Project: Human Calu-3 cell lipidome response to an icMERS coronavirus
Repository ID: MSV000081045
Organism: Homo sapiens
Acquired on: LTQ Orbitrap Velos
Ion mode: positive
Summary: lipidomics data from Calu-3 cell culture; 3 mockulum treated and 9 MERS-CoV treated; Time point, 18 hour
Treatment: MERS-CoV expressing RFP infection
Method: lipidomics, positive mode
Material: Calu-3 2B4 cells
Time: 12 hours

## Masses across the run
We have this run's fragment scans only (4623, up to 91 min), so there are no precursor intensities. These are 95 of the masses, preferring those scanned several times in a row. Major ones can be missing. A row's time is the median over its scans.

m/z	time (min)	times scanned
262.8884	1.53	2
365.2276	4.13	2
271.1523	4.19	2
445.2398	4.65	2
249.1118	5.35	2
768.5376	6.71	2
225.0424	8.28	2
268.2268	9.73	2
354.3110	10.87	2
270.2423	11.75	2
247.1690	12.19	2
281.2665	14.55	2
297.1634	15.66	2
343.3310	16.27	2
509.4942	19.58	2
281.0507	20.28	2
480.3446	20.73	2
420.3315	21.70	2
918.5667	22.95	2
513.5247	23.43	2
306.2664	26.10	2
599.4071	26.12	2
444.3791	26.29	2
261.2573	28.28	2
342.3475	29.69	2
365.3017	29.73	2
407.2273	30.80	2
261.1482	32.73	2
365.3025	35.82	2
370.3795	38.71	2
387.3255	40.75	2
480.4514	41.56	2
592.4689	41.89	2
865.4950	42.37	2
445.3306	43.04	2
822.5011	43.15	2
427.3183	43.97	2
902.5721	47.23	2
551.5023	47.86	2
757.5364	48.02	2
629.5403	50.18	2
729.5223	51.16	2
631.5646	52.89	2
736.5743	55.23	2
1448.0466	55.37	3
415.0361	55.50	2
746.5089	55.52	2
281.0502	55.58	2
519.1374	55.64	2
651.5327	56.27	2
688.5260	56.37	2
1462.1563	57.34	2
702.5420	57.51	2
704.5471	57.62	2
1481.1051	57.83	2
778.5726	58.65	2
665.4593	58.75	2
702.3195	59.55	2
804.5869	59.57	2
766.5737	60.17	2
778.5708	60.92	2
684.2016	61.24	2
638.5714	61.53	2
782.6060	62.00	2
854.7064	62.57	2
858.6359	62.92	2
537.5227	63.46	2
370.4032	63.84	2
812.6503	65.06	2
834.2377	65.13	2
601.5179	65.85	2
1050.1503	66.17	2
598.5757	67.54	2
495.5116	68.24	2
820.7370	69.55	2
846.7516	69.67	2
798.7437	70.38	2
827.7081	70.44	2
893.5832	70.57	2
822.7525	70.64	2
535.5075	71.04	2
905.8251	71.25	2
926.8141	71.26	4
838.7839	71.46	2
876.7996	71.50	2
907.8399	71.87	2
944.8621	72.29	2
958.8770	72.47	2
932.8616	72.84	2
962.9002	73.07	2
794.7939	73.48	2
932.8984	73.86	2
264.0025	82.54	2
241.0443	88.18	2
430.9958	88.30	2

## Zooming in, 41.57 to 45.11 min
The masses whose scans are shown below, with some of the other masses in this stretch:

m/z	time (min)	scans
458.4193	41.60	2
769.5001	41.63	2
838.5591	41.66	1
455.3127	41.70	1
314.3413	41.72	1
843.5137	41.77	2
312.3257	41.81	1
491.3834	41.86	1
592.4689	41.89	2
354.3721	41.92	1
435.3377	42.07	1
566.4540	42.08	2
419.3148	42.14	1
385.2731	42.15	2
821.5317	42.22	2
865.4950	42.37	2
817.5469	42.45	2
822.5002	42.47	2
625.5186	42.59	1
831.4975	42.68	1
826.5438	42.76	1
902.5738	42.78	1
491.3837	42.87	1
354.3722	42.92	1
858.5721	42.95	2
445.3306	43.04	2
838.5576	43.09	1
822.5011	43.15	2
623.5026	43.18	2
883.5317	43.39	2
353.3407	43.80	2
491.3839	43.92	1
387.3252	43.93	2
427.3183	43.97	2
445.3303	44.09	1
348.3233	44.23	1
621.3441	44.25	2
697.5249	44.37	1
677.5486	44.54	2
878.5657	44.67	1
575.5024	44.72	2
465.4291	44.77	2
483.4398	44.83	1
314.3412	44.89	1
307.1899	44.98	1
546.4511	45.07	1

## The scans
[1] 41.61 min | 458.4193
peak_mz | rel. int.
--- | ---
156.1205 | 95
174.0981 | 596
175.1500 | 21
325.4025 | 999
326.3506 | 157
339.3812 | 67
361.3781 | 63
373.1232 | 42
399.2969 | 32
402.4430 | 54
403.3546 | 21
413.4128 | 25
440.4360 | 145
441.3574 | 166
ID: Composition C27H56NO4+; not identified further. This scan alone may not settle the call.

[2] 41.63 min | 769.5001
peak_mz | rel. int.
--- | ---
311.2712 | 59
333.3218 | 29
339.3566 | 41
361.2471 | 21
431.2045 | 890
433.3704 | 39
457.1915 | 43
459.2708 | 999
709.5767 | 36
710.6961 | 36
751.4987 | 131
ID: Ion formula probably C40H75NaO10P+.
Peak formulas, by exact mass: 431.2045 = C17H36O10P+

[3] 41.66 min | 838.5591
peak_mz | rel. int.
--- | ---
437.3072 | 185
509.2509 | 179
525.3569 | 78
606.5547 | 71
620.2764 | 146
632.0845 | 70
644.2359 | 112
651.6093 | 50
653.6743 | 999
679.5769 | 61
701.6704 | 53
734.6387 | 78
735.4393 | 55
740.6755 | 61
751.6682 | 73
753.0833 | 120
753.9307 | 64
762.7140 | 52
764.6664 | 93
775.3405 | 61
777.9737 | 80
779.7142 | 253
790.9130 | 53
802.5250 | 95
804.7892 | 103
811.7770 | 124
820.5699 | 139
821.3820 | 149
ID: Ion formula probably C46H81NO10P+. This scan alone may not settle the call. Some main peaks are unassigned, so the spectrum may be mixed.

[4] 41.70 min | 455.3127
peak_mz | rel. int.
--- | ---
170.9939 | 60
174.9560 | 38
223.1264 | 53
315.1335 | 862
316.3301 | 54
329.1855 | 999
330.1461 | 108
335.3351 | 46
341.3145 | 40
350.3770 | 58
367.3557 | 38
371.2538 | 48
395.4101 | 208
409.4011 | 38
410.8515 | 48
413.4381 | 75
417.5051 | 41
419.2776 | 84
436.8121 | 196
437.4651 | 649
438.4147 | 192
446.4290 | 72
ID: Ion formula probably C27H44NaO4+. This scan alone may not settle the call.

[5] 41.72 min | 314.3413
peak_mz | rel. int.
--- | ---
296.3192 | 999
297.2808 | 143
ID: Ion formula probably C20H44NO+. Some main peaks are unassigned, so the spectrum may be mixed.

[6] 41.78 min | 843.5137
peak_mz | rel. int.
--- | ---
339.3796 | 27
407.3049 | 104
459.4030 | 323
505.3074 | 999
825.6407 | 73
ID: Ion formula probably C46H77NaO10P+.
Peak formulas, by exact mass: 459.4030 = C27H55O5+; 505.3074 = C29H46O5P+

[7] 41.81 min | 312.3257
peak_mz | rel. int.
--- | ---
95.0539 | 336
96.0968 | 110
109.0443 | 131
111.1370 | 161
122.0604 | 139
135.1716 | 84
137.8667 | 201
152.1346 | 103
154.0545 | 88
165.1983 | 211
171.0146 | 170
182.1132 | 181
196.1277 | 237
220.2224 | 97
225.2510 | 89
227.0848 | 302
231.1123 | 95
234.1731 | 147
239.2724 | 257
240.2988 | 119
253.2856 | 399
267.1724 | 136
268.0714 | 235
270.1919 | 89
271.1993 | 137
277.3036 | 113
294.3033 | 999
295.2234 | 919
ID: Composition C20H42NO+; not identified further. This scan alone may not settle the call. Some main peaks are unassigned, so the spectrum may be mixed.

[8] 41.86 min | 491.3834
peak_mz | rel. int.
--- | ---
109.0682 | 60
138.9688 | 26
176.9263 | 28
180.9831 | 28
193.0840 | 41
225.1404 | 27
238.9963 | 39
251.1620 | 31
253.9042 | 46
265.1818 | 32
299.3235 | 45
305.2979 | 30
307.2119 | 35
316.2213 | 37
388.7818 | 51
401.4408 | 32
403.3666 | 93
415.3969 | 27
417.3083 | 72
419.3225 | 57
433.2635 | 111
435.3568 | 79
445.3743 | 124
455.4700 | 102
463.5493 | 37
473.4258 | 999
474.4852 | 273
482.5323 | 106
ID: Ion formula probably C29H51N2O4+. This scan alone may not settle the call. Some main peaks are unassigned, so the spectrum may be mixed.

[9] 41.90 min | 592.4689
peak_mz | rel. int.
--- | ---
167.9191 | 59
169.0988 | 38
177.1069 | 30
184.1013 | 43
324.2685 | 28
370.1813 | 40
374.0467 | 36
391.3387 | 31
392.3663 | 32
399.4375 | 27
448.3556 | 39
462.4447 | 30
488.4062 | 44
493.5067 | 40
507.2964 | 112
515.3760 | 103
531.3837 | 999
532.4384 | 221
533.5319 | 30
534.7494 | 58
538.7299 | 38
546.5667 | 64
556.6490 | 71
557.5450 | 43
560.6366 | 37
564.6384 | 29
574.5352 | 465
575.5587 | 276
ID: Composition C32H67NO6P+; not identified further. This scan alone may not settle the call. Some main peaks are unassigned, so the spectrum may be mixed.

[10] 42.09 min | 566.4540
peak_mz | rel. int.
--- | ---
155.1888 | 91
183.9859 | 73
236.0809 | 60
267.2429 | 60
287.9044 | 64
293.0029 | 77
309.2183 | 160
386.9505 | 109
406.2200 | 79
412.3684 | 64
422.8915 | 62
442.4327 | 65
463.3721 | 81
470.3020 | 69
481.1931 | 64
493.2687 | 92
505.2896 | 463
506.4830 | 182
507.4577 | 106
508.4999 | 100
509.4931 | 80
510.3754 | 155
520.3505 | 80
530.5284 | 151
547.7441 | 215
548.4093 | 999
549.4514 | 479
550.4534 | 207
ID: Composition C30H65NO6P+; not identified further. This scan alone may not settle the call. Some main peaks are unassigned, so the spectrum may be mixed.

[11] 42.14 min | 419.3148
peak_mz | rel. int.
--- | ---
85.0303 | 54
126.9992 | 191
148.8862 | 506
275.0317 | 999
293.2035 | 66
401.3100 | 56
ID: Ion formula probably C26H43O4+. This scan alone may not settle the call. Some main peaks are unassigned, so the spectrum may be mixed.

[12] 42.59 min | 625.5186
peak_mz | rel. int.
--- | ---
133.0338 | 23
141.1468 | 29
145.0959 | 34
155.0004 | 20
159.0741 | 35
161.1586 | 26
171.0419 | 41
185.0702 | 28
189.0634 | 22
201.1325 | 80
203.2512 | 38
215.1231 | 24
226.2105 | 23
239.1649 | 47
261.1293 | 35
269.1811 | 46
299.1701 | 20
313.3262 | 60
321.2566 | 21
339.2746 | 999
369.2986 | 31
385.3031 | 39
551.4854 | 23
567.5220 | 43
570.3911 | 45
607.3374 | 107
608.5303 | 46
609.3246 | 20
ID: Composition C41H69O4+; not identified further. This scan alone may not settle the call. Some main peaks are unassigned, so the spectrum may be mixed.

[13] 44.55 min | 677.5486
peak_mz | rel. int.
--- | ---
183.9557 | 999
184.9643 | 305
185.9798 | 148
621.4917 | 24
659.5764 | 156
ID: Reads as inorganic or metal-containing ion.

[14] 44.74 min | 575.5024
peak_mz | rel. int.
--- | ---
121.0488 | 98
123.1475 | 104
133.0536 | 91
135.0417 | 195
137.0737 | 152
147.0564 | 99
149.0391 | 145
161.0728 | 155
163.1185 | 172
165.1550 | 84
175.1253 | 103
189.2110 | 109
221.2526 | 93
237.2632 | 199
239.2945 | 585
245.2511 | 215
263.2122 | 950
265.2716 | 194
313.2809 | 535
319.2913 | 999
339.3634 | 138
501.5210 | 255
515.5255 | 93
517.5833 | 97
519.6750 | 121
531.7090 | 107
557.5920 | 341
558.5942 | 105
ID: Composition C37H67O4+; not identified further. This scan alone may not settle the call. Some main peaks are unassigned, so the spectrum may be mixed.

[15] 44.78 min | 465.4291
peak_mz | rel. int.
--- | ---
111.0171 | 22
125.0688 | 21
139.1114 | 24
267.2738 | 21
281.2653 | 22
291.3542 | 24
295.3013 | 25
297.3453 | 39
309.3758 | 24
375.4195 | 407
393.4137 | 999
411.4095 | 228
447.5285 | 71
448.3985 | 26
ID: Ion formula probably C30H57O3+. Another ion of the same compound would help confirm this. Some main peaks are unassigned, so the spectrum may be mixed.

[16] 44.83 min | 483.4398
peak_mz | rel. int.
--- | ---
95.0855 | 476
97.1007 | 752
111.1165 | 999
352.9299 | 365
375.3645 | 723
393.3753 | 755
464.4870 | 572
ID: Ion formula probably C30H59O4+. This scan alone may not settle the call.

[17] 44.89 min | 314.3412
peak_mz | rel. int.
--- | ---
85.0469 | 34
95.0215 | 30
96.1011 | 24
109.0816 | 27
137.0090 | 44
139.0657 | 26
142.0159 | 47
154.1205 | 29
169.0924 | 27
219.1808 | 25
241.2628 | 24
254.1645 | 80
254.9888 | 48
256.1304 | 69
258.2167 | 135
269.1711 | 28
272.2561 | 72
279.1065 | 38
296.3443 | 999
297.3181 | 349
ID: Ion formula probably C20H44NO+. Some main peaks are unassigned, so the spectrum may be mixed.

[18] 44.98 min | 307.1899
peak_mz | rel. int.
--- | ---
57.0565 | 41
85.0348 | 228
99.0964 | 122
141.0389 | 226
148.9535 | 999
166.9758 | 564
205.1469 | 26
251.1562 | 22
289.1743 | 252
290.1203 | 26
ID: Composition C18H27O4+; not identified further. This scan alone may not settle the call. Some main peaks are unassigned, so the spectrum may be mixed.

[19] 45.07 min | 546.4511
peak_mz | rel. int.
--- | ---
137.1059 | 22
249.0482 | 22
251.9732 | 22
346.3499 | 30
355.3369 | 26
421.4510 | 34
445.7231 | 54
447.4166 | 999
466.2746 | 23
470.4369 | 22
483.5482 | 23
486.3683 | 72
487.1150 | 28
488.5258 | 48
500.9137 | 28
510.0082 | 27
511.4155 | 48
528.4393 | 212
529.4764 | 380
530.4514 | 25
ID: Ion formula probably C34H60NO4+. This scan alone may not settle the call.

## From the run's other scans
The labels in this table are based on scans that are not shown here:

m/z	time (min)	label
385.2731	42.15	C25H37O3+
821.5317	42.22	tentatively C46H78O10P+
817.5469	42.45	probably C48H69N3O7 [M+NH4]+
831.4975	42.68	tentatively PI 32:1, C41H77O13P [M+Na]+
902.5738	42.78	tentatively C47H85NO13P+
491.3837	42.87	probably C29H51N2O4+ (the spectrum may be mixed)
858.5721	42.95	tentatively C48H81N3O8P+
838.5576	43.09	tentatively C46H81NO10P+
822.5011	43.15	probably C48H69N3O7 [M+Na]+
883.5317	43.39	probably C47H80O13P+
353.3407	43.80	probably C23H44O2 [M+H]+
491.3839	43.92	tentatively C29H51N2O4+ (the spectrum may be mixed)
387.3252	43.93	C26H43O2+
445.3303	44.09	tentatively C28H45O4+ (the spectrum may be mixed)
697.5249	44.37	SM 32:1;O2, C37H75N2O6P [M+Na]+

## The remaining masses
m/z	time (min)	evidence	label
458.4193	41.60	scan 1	probably C27H56NO4+
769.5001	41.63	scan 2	tentatively C40H75NaO10P+
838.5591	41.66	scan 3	tentatively C46H81NO10P+ (the spectrum may be mixed)
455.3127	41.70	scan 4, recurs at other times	tentatively C27H44NaO4+ (perhaps background, or a peak's tail)
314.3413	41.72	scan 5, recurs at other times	tentatively C20H44NO+ (the spectrum may be mixed) (perhaps background, or a peak's tail)
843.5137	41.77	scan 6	tentatively C46H77NaO10P+
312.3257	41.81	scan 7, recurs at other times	probably C20H42NO+ (the spectrum may be mixed) (perhaps background, or a peak's tail)
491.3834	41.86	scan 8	tentatively C29H51N2O4+ (the spectrum may be mixed)
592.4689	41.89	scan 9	probably C32H67NO6P+ (the spectrum may be mixed)
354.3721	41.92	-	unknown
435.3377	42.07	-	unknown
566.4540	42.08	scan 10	probably C30H65NO6P+ (the spectrum may be mixed)
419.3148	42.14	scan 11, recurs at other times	tentatively C26H43O4+ (the spectrum may be mixed) (perhaps background, or a peak's tail)
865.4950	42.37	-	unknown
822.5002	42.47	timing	probably [M+Na]+ of the molecule that gives 817.5469 (C48H69N3O7)
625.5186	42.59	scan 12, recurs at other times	probably C41H69O4+ (the spectrum may be mixed) (perhaps background, or a peak's tail)
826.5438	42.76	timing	probably [M+NH4]+ of the molecule that gives 831.4975 (tentatively PI 32:1)
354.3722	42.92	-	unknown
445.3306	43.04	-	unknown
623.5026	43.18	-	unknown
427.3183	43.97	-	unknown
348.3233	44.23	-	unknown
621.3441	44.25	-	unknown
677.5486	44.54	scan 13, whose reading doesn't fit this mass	unknown
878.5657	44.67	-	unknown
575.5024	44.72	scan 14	probably C37H67O4+ (the spectrum may be mixed)
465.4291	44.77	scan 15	tentatively C30H57O3+ (the spectrum may be mixed)
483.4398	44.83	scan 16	tentatively C30H59O4+
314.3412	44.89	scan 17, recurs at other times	tentatively C20H44NO+ (the spectrum may be mixed) (perhaps background, or a peak's tail)
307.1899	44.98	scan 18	probably C18H27O4+ (the spectrum may be mixed)
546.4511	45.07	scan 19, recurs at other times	tentatively C34H60NO4+ (perhaps background, or a peak's tail)

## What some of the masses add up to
- At 42.45 min, 2 masses probably come from one molecule, C48H69N3O7: 817.5469 [M+NH4]+ and 822.5002 [M+Na]+.
- At 42.68 min, 2 masses probably come from one molecule, tentatively PI 32:1 (C41H77O13P): 831.4975 [M+Na]+ and 826.5438 [M+NH4]+.